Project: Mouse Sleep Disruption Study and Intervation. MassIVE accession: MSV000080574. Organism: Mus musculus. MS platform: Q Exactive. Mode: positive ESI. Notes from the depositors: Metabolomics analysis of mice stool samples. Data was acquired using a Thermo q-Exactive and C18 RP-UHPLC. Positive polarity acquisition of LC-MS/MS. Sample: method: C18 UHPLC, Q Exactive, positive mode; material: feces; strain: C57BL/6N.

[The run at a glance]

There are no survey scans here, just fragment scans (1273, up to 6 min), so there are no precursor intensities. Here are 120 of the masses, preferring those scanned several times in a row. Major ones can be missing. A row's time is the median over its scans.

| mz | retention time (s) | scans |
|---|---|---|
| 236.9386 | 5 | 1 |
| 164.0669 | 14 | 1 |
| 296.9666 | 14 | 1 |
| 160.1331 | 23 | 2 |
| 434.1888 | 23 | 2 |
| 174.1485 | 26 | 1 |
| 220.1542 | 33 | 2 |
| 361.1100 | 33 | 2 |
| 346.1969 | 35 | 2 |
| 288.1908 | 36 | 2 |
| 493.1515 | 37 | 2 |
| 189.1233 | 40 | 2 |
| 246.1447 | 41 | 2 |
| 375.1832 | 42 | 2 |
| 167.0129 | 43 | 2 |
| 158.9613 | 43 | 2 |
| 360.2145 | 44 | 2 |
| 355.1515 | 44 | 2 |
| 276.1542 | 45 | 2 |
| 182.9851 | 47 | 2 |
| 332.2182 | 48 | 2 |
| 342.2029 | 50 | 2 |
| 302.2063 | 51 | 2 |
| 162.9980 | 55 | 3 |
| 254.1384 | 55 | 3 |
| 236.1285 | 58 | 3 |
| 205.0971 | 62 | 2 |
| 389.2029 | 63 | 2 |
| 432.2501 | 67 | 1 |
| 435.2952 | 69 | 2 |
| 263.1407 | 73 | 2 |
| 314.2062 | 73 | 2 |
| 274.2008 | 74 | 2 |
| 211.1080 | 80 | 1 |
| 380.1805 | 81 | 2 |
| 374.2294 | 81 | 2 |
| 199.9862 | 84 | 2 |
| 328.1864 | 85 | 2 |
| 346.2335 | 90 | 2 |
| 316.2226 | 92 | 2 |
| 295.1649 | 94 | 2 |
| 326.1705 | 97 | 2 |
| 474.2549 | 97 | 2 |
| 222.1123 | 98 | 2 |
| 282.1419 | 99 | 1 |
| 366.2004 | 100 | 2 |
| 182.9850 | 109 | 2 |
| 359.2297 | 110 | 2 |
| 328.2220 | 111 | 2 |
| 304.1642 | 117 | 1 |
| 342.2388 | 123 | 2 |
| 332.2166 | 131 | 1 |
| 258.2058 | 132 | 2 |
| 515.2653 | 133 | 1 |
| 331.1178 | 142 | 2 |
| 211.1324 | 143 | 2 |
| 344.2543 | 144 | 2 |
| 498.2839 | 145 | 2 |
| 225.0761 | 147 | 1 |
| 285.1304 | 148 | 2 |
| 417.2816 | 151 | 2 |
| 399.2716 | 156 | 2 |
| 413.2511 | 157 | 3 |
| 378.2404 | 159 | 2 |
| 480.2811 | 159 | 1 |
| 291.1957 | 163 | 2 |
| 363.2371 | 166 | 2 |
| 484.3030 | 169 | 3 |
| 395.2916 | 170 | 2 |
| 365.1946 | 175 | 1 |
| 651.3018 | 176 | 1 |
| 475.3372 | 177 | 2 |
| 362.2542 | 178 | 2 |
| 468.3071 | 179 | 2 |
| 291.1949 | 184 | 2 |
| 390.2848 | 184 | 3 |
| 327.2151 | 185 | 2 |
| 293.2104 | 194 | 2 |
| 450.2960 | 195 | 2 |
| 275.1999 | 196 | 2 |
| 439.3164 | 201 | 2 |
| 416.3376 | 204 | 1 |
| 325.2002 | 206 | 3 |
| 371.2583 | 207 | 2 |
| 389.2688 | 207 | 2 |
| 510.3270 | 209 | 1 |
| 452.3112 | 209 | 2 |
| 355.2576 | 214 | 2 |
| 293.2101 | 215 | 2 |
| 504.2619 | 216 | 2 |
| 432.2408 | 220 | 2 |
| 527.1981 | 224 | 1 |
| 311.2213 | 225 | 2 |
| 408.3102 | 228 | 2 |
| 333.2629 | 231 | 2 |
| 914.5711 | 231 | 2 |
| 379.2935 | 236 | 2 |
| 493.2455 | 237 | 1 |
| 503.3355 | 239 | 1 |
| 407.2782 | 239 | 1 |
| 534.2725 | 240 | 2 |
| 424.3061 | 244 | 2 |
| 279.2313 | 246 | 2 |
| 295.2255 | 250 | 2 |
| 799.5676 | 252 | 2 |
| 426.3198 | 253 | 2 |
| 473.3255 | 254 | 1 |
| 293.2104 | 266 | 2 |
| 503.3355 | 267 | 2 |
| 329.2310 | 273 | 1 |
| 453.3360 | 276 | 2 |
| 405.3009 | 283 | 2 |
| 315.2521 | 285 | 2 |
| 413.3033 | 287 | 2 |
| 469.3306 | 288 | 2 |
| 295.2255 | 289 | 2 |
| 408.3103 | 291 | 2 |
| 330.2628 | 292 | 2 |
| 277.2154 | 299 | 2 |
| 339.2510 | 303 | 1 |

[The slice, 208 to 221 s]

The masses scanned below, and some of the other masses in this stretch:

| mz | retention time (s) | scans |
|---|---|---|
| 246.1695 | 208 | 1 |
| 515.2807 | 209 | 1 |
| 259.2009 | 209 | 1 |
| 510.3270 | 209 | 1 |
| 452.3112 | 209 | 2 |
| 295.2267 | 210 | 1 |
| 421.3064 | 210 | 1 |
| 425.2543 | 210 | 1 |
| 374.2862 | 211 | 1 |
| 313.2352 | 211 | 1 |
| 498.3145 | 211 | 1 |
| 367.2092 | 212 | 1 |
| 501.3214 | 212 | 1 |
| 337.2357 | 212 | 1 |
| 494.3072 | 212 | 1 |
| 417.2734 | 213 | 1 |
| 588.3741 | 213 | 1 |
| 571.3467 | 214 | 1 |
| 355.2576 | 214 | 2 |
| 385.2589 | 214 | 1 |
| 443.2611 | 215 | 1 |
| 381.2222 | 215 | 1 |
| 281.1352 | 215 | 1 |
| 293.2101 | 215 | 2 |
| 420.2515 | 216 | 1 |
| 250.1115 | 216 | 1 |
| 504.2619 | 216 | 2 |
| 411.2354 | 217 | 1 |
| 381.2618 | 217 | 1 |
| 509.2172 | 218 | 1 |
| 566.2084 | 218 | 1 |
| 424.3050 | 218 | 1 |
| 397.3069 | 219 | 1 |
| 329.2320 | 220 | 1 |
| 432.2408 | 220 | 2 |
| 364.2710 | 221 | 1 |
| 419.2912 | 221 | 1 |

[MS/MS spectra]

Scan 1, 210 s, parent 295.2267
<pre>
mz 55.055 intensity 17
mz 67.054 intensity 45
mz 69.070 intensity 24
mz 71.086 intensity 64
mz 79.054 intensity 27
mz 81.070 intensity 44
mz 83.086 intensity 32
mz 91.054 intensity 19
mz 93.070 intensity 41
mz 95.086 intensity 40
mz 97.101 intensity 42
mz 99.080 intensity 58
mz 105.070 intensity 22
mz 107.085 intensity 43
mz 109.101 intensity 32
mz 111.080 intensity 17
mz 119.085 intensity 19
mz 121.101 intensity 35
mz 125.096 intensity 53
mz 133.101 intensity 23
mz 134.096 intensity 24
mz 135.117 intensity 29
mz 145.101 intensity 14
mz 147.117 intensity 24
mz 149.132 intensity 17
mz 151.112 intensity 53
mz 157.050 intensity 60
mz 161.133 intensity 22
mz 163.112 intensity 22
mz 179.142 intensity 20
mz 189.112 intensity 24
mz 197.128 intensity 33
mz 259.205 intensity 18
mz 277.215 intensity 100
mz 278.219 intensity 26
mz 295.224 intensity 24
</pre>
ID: Tentatively the lipid FA 18:3;O (C18H30O3, [M+H]+).
Fragment ions:
- 295.224 C18H31O3+ (precursor)
- 277.215 C18H29O2+ (H2O lost)
- 259.205 C18H27O+ (2 H2O lost)
- 179.142 C12H19O+
- 163.112 C11H15O+
- 161.133 C12H17+
- 151.112 C10H15O+
- 149.132 C11H17+
- 147.117 C11H15+
- 145.101 C11H13+
- 135.117 C10H15+
- 133.101 C10H13+
- 125.096 C8H13O+
- 119.085 C9H11+
- 111.080 C7H11O+
- 109.101 C8H13+
- 107.085 C8H11+
- 105.070 C8H9+
- 99.080 C6H11O+
- 97.101 C7H13+
- 95.086 C7H11+
- 93.070 C7H9+
- 91.054 C7H7+
- 83.086 C6H11+
- 81.070 C6H9+
- 79.054 C6H7+
- 71.086 C5H11+
- 69.070 C5H9+
- 67.054 C5H7+
- 55.055 C4H7+

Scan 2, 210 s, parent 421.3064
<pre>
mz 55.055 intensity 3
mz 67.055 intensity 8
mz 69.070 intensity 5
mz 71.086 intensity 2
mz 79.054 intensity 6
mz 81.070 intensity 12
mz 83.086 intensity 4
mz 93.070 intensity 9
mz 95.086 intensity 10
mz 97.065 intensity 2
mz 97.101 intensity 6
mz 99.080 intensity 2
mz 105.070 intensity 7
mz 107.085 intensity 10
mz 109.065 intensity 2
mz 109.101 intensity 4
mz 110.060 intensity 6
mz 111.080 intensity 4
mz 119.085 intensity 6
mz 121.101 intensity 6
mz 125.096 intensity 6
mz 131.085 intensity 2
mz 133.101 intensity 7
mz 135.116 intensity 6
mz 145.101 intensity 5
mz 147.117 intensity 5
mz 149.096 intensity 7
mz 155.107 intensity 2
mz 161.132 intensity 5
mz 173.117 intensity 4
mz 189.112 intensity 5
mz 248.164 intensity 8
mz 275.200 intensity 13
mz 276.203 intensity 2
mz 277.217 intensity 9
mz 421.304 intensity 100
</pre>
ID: Tentative composition C24H41N2O4+.
Fragment ions:
- 421.304 C24H41N2O4+ (precursor)
- 277.217 C18H29O2+
- 275.200 C18H27O2+
- 248.164 C15H22NO2+
- 189.112 C9H17O4+
- 173.117 C9H17O3+
- 161.132 C12H17+
- 155.107 C9H15O2+
- 149.096 C10H13O+
- 147.117 C11H15+
- 145.101 C11H13+
- 135.116 C10H15+
- 133.101 C10H13+
- 131.085 C10H11+
- 125.096 C8H13O+
- 119.085 C9H11+
- 111.080 C7H11O+
- 110.060 C6H8NO+
- 109.101 C8H13+
- 109.065 C7H9O+
- 107.085 C8H11+
- 105.070 C8H9+
- 99.080 C6H11O+
- 97.101 C7H13+
- 97.065 C6H9O+
- 95.086 C7H11+
- 93.070 C7H9+
- 83.086 C6H11+
- 81.070 C6H9+
- 79.054 C6H7+
- 71.086 C5H11+
- 69.070 C5H9+
- 67.055 C5H7+
- 55.055 C4H7+

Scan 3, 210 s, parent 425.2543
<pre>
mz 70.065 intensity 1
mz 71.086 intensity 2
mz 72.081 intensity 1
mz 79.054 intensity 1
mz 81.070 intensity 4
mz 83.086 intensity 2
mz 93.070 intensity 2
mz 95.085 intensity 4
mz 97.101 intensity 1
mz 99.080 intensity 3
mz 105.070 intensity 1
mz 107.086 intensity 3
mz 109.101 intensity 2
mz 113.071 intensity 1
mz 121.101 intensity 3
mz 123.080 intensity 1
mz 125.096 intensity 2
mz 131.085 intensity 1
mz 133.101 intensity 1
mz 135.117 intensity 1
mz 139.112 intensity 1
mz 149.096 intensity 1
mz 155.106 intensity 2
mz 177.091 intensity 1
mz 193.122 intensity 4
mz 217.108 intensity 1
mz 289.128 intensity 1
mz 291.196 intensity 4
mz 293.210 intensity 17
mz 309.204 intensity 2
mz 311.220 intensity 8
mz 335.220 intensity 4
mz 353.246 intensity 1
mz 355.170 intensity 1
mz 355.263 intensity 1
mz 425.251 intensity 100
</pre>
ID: Tentative composition C23H37O7+.
Fragment ions:
- 425.251 C23H37O7+ (precursor)
- 335.220 C20H31O4+ (C3H6O3 lost)
- 311.220 C18H31O4+
- 309.204 C18H29O4+
- 293.210 C18H29O3+
- 291.196 C18H27O3+
- 289.128 C13H21O7+
- 217.108 C10H17O5+
- 193.122 C12H17O2+
- 177.091 C11H13O2+
- 155.106 C9H15O2+
- 149.096 C10H13O+
- 139.112 C9H15O+
- 135.117 C10H15+
- 133.101 C10H13+
- 131.085 C10H11+
- 125.096 C8H13O+
- 123.080 C8H11O+
- 109.101 C8H13+
- 107.086 C8H11+
- 105.070 C8H9+
- 99.080 C6H11O+
- 97.101 C7H13+
- 95.085 C7H11+
- 93.070 C7H9+
- 83.086 C6H11+
- 81.070 C6H9+
- 79.054 C6H7+
- 71.086 C5H11+

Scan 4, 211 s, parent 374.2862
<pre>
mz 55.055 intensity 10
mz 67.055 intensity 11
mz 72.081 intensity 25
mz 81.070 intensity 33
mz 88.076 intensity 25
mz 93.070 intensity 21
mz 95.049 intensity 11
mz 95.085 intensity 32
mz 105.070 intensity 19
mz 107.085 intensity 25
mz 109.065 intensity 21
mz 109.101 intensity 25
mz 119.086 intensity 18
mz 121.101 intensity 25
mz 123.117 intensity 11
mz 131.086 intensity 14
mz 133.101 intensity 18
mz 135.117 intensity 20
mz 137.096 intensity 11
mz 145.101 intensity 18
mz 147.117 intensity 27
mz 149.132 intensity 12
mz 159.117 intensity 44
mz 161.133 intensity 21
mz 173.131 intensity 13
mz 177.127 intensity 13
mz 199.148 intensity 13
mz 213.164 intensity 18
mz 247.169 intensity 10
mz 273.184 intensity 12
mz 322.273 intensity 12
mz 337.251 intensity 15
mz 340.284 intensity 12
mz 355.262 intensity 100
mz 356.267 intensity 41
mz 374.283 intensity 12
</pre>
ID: Fragments with one fitting formula: 161.133 C12H17+, 159.117 C12H15+, 149.132 C11H17+, 147.117 C11H15+, 145.101 C11H13+, 135.117 C10H15+, 133.101 C10H13+, 131.086 C10H11+, 123.117 C9H15+, 119.086 C9H11+, 109.101 C8H13+, 107.085 C8H11+, 105.070 C8H9+, 95.085 C7H11+, 93.070 C7H9+, 88.076 C4H10NO+, 81.070 C6H9+, 72.081 C4H10N+, 67.055 C5H7+, 55.055 C4H7+. No formula scored well. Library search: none.

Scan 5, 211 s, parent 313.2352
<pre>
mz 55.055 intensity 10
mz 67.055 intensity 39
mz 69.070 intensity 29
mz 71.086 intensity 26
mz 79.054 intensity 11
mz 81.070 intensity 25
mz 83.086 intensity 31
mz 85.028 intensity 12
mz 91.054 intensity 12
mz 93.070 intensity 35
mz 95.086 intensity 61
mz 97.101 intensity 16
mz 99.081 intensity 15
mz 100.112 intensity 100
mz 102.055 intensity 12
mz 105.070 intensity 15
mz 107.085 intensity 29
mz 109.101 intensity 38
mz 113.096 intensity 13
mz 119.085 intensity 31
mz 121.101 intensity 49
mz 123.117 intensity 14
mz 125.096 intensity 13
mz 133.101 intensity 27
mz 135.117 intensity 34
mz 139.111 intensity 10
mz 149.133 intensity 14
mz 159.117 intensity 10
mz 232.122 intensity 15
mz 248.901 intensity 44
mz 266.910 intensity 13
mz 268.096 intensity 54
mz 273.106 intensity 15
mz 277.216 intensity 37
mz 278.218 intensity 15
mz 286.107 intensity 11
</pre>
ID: Tentative composition C18H33O4+.
Fragment ions:
- 277.216 C18H29O2+ (2 H2O lost)
- 159.117 C12H15+
- 149.133 C11H17+
- 139.111 C9H15O+
- 135.117 C10H15+
- 133.101 C10H13+
- 125.096 C8H13O+
- 123.117 C9H15+
- 119.085 C9H11+
- 113.096 C7H13O+
- 109.101 C8H13+
- 107.085 C8H11+
- 105.070 C8H9+
- 99.081 C6H11O+
- 97.101 C7H13+
- 95.086 C7H11+
- 93.070 C7H9+
- 91.054 C7H7+
- 85.028 C4H5O2+
- 83.086 C6H11+
- 81.070 C6H9+
- 79.054 C6H7+
- 71.086 C5H11+
- 69.070 C5H9+
- 67.055 C5H7+
- 55.055 C4H7+

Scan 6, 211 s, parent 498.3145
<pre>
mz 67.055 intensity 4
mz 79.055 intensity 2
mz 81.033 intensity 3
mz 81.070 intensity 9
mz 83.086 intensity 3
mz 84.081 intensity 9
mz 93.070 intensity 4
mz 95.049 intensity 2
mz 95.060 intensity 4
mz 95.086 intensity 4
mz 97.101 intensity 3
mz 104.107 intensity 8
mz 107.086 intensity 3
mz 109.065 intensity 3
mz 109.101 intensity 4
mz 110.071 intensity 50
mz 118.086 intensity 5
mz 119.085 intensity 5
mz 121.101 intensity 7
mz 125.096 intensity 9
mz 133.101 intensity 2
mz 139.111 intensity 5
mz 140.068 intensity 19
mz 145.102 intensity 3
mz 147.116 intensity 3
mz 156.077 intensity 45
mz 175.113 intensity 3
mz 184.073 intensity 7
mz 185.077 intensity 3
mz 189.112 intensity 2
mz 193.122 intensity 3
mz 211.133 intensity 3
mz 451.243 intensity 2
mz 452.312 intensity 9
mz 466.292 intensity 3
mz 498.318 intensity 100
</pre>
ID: Fragments with one fitting formula: 147.116 C11H15+, 145.102 C11H13+, 119.085 C9H11+, 118.086 C5H12NO2+, 109.101 C8H13+, 107.086 C8H11+, 104.107 C5H14NO+, 97.101 C7H13+, 95.086 C7H11+, 95.060 C5H7N2+, 93.070 C7H9+, 84.081 C5H10N+, 83.086 C6H11+, 81.070 C6H9+, 67.055 C5H7+. No formula scored well. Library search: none.

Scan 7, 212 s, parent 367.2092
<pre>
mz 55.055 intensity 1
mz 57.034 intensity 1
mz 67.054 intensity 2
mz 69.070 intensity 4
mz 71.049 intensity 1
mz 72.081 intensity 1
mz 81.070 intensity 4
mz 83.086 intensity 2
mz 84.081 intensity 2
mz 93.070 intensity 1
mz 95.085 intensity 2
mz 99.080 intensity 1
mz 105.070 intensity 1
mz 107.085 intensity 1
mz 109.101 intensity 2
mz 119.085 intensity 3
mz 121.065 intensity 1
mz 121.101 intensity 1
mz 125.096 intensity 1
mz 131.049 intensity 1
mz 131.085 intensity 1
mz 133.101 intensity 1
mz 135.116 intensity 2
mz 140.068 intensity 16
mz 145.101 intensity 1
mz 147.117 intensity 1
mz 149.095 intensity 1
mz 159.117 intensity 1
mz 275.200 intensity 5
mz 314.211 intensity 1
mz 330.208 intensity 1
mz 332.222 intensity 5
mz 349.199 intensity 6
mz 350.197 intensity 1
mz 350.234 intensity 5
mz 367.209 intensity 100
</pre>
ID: Likely formula C18H32O6 ([M+Na]+, ion C18H32NaO6+). This scan alone may not settle the call.
Fragment ions:
- 367.209 C18H32NaO6+ (precursor)
- 349.199 C18H30NaO5+ (H2O lost)
- 275.200 C18H27O2+
- 159.117 C12H15+
- 149.095 C10H13O+
- 147.117 C11H15+
- 145.101 C11H13+
- 135.116 C10H15+
- 133.101 C10H13+
- 131.085 C10H11+
- 131.049 C9H7O+
- 125.096 C8H13O+
- 121.065 C8H9O+
- 119.085 C9H11+
- 109.101 C8H13+
- 107.085 C8H11+
- 105.070 C8H9+
- 99.080 C6H11O+
- 95.085 C7H11+
- 93.070 C7H9+
- 83.086 C6H11+
- 81.070 C6H9+
- 71.049 C4H7O+
- 69.070 C5H9+
- 67.054 C5H7+
- 57.034 C3H5O+
- 55.055 C4H7+

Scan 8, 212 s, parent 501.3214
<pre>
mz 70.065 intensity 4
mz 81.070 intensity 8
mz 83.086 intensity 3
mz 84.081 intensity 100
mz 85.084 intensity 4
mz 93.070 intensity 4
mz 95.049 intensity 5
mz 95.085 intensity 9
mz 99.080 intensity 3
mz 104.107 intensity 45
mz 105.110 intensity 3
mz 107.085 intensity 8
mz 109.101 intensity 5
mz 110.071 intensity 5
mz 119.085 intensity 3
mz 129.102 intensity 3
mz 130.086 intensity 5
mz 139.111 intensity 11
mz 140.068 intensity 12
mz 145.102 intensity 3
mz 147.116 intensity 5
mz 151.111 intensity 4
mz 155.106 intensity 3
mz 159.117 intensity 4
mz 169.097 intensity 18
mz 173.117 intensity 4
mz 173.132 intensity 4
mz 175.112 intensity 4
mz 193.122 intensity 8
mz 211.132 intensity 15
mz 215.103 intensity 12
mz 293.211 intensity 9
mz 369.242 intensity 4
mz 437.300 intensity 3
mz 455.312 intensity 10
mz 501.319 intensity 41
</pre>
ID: Fragments with one fitting formula: 107.085 C8H11+, 104.107 C5H14NO+, 95.085 C7H11+, 84.081 C5H10N+, 81.070 C6H9+. No formula scored well. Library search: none.

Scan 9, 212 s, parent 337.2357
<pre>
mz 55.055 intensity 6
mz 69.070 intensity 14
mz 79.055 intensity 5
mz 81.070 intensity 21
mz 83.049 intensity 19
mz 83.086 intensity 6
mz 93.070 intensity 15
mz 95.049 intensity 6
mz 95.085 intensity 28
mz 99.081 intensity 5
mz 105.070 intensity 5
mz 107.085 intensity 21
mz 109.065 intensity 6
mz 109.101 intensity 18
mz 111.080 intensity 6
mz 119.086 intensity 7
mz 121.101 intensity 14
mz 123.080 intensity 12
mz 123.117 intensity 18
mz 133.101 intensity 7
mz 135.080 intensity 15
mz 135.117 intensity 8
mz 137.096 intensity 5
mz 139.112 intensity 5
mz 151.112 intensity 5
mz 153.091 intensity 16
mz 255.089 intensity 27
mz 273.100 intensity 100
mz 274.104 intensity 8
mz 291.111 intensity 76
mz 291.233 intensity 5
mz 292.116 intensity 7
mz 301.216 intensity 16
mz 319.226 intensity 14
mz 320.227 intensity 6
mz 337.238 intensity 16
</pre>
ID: Likely formula C20H32O4 ([M+H]+, ion C20H33O4+).
Fragment ions:
- 337.238 C20H33O4+ (precursor)
- 319.226 C20H31O3+ (H2O lost)
- 301.216 C20H29O2+ (2 H2O lost)
- 291.233 C19H31O2+ (CH2O2 lost)
- 153.091 C9H13O2+
- 151.112 C10H15O+
- 139.112 C9H15O+
- 137.096 C9H13O+
- 135.117 C10H15+
- 135.080 C9H11O+
- 133.101 C10H13+
- 123.117 C9H15+
- 123.080 C8H11O+
- 119.086 C9H11+
- 111.080 C7H11O+
- 109.101 C8H13+
- 109.065 C7H9O+
- 107.085 C8H11+
- 105.070 C8H9+
- 99.081 C6H11O+
- 95.085 C7H11+
- 95.049 C6H7O+
- 93.070 C7H9+
- 83.086 C6H11+
- 83.049 C5H7O+
- 81.070 C6H9+
- 79.055 C6H7+
- 69.070 C5H9+
- 55.055 C4H7+

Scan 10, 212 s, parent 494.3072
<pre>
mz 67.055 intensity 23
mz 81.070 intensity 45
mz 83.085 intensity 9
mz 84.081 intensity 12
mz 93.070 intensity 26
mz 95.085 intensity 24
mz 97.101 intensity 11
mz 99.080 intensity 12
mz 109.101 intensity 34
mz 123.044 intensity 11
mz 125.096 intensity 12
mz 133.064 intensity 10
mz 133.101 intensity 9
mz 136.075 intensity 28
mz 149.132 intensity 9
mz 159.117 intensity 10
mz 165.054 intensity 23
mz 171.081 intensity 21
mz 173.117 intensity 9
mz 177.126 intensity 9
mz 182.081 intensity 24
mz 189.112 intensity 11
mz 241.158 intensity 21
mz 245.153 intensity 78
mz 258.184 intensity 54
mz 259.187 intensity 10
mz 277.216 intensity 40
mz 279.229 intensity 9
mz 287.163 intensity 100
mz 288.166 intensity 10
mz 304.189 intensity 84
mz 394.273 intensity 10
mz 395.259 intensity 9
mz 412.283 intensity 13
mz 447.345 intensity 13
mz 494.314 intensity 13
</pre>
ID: Likely formula C27H43NO7 ([M+H]+, ion C27H44NO7+).
Fragment ions:
- 494.314 C27H44NO7+ (precursor)
- 412.283 C26H38NO3+
- 395.259 C26H35O3+
- 394.273 C26H36NO2+
- 304.189 C18H26NO3+
- 287.163 C18H23O3+
- 277.216 C18H29O2+
- 258.184 C17H24NO+
- 245.153 C16H21O2+
- 241.158 C17H21O+
- 189.112 C9H17O4+
- 182.081 C9H12NO3+
- 177.126 C12H17O+
- 173.117 C9H17O3+
- 171.081 C12H11O+
- 165.054 C9H9O3+
- 159.117 C12H15+
- 149.132 C11H17+
- 136.075 C8H10NO+
- 133.101 C10H13+
- 133.064 C9H9O+
- 125.096 C8H13O+
- 123.044 C7H7O2+
- 109.101 C8H13+
- 99.080 C6H11O+
- 97.101 C7H13+
- 95.085 C7H11+
- 93.070 C7H9+
- 84.081 C5H10N+
- 83.085 C6H11+
- 81.070 C6H9+
- 67.055 C5H7+

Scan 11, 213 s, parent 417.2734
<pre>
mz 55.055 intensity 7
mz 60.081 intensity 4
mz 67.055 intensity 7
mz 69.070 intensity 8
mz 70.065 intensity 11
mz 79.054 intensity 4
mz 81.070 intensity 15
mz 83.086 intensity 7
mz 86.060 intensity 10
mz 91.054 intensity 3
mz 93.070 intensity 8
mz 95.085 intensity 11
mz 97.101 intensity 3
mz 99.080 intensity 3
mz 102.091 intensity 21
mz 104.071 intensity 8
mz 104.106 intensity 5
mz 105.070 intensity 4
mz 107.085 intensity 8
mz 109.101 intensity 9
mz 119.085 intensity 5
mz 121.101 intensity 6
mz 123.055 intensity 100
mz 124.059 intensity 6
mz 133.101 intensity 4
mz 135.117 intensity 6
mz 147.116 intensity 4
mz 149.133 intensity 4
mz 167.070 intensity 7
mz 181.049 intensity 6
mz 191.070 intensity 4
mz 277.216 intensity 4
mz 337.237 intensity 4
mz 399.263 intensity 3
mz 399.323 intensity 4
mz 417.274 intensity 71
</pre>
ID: Tentative composition C22H38N2NaO4+. This ion alone may not settle the call.
Fragment ions:
- 417.274 C22H38N2NaO4+ (precursor)
- 277.216 C18H29O2+
- 181.049 C9H9O4+
- 167.070 C9H11O3+
- 135.117 C10H15+
- 133.101 C10H13+
- 123.055 C6H7N2O+
- 119.085 C9H11+
- 109.101 C8H13+
- 107.085 C8H11+
- 104.106 C5H14NO+
- 104.071 C4H10NO2+
- 102.091 C5H12NO+
- 95.085 C7H11+
- 93.070 C7H9+
- 86.060 C4H8NO+
- 83.086 C6H11+
- 81.070 C6H9+
- 79.054 C6H7+
- 70.065 C4H8N+
- 69.070 C5H9+
- 67.055 C5H7+
- 55.055 C4H7+

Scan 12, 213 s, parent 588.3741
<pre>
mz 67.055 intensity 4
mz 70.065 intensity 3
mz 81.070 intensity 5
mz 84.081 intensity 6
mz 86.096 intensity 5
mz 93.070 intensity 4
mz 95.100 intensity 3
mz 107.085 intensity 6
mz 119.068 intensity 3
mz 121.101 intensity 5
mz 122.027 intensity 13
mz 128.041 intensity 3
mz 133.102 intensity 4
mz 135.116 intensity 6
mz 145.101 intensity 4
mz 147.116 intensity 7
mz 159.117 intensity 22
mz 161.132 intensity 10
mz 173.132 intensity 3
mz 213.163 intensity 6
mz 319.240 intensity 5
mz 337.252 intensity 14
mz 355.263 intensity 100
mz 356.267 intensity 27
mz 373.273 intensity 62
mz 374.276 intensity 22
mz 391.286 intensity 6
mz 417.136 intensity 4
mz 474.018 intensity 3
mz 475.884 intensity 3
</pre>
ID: Likely formula C30H50O10 ([M+NH4]+, ion C30H54NO10+). Some main peaks are unassigned, so the spectrum may be mixed.

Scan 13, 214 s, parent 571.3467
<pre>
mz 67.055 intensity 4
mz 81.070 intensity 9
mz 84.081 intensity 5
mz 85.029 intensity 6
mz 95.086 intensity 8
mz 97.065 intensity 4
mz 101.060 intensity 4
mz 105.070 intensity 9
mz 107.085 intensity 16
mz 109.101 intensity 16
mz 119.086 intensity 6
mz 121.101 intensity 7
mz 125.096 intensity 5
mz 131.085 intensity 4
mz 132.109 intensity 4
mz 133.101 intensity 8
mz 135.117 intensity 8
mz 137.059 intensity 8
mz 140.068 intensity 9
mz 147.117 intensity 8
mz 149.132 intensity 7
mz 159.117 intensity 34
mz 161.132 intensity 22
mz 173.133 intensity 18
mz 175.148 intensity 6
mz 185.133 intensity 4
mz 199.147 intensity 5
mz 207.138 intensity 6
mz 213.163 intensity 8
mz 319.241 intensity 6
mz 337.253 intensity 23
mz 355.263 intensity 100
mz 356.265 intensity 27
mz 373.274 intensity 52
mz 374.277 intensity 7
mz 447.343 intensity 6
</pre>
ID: Elutes with scan 12, and the two masses fit one molecule, C30H50O10, as [M+NH4]+ there and [M+H]+ here. The ion is then C30H51O10+.
Fragment ions:
- 373.274 C24H37O3+
- 213.163 C16H21+
- 207.138 C13H19O2+
- 199.147 C15H19+
- 185.133 C14H17+
- 175.148 C13H19+
- 173.133 C13H17+
- 161.132 C12H17+
- 159.117 C12H15+
- 149.132 C11H17+
- 147.117 C11H15+
- 137.059 C8H9O2+
- 135.117 C10H15+
- 133.101 C10H13+
- 131.085 C10H11+
- 125.096 C8H13O+
- 119.086 C9H11+
- 109.101 C8H13+
- 107.085 C8H11+
- 105.070 C8H9+
- 101.060 C5H9O2+
- 97.065 C6H9O+
- 95.086 C7H11+
- 85.029 C4H5O2+
- 81.070 C6H9+
- 67.055 C5H7+
Ranked candidates for C30H50O10 [M+H]+:
- 0.10 CC(CCC(=O)O)C1CCC2C3C(O)C(O)C4CC(OC5OC(CO)C(O)C(O)C5O)CCC4(C)C3CCC12C
- 0.06 CC(CCC(=O)O)C1CCC2C3C(O)C(OC4OC(CO)C(O)C(O)C4O)C4CC(O)CCC4(C)C3CCC12C (in silico)
- 0.84 something else

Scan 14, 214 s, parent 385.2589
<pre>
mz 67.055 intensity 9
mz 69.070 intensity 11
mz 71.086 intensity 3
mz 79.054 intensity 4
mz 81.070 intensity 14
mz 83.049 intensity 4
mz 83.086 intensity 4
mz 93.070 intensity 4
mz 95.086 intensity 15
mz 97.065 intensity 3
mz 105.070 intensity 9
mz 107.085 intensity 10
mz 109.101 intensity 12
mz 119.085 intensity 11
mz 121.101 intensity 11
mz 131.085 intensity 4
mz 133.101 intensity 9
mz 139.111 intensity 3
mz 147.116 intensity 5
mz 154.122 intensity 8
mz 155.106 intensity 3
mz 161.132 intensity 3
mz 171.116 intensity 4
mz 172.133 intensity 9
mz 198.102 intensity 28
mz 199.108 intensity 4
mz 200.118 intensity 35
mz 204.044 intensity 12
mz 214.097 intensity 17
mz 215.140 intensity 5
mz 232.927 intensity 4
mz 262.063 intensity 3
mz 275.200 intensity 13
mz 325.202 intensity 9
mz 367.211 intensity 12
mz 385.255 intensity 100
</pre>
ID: Composition C21H37O6+; not identified further. This scan alone may not settle the call.
Fragment ions:
- 385.255 C21H37O6+ (precursor)
- 325.202 C18H29O5+ (C3H8O lost)
- 275.200 C18H27O2+
- 198.102 C14H14O+•
- 171.116 C13H15+
- 161.132 C12H17+
- 155.106 C9H15O2+
- 147.116 C11H15+
- 139.111 C9H15O+
- 133.101 C10H13+
- 131.085 C10H11+
- 119.085 C9H11+
- 109.101 C8H13+
- 107.085 C8H11+
- 105.070 C8H9+
- 97.065 C6H9O+
- 95.086 C7H11+
- 93.070 C7H9+
- 83.086 C6H11+
- 83.049 C5H7O+
- 81.070 C6H9+
- 79.054 C6H7+
- 71.086 C5H11+
- 69.070 C5H9+
- 67.055 C5H7+

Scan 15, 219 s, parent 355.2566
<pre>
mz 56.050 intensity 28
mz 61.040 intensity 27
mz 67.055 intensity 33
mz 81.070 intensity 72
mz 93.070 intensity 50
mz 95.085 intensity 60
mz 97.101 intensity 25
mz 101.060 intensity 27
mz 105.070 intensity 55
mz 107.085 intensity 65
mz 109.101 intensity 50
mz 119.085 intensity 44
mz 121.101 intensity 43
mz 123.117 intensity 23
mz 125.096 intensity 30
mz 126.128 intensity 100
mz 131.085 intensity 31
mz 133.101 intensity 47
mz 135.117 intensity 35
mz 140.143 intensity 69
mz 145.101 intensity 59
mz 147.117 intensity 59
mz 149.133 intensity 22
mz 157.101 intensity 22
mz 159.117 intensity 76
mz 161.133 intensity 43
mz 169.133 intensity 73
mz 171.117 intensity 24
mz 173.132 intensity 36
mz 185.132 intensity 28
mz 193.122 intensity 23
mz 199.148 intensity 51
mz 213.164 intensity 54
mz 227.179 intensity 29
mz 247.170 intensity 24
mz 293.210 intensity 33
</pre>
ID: Fragments with one fitting formula: 149.133 C11H17+, 147.117 C11H15+, 145.101 C11H13+, 140.143 C9H18N+, 135.117 C10H15+, 133.101 C10H13+, 131.085 C10H11+, 126.128 C8H16N+, 123.117 C9H15+, 119.085 C9H11+, 109.101 C8H13+, 107.085 C8H11+, 105.070 C8H9+, 97.101 C7H13+, 95.085 C7H11+, 93.070 C7H9+, 81.070 C6H9+, 67.055 C5H7+, 56.050 C3H6N+. Ranked ion formulas (unconfirmed): C19H35N2O4+ 0.12. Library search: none.

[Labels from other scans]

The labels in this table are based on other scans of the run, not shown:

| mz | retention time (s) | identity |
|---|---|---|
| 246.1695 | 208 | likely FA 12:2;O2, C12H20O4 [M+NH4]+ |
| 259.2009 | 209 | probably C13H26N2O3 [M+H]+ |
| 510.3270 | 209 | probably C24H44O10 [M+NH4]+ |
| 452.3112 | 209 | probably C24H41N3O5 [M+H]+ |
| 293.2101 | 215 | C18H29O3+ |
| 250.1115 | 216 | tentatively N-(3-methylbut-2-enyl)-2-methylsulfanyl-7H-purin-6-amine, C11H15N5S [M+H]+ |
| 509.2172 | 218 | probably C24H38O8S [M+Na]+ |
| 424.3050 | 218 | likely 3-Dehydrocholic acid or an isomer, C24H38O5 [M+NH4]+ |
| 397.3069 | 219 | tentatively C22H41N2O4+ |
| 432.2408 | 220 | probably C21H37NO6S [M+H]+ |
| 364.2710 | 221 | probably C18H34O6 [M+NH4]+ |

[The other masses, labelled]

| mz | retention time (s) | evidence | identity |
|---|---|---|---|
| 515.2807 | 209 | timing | probably [M+Na]+ of the molecule that gives 510.3270 (C24H44O10) |
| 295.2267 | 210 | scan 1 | tentatively FA 18:3;O, C18H30O3 [M+H]+ |
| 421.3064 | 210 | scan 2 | tentatively C24H41N2O4+ |
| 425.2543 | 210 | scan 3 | tentatively C23H37O7+ |
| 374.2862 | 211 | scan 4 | not assigned |
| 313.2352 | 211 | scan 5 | tentatively C18H33O4+ |
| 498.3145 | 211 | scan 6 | not assigned |
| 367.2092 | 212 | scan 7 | probably C18H32O6 [M+Na]+ |
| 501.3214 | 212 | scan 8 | not assigned |
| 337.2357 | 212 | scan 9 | probably C20H32O4 [M+H]+ |
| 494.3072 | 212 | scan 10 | probably C27H43NO7 [M+H]+ |
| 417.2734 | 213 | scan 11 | tentatively C22H38N2NaO4+ |
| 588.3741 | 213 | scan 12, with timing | probably [M+NH4]+ of the molecule that gives 571.3467 (C30H50O10) |
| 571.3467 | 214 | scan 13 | probably C30H50O10 [M+H]+ |
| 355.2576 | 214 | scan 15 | not assigned |
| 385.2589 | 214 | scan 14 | probably C21H37O6+ |
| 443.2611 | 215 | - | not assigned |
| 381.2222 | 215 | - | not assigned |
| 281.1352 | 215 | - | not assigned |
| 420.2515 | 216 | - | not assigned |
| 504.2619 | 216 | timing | probably [M+NH4]+ of the molecule that gives 509.2172 (C24H38O8S) |
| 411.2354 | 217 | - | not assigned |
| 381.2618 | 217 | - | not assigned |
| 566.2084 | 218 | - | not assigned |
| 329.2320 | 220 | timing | probably [M+H-H2O]+ of the molecule that gives 364.2710 (C18H34O6) |
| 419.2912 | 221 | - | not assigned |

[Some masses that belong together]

- At 209 s, 2 masses probably come from one molecule, C24H44O10: 510.3270 [M+NH4]+ and 515.2807 [M+Na]+.
- At 214 s, 2 masses probably come from one molecule, C30H50O10: 571.3467 [M+H]+ and 588.3741 [M+NH4]+.
- At 218 s, 2 masses probably come from one molecule, C24H38O8S: 509.2172 [M+Na]+ and 504.2619 [M+NH4]+.
- At 221 s, 2 masses probably come from one molecule, C18H34O6: 364.2710 [M+NH4]+ and 329.2320 [M+H-H2O]+.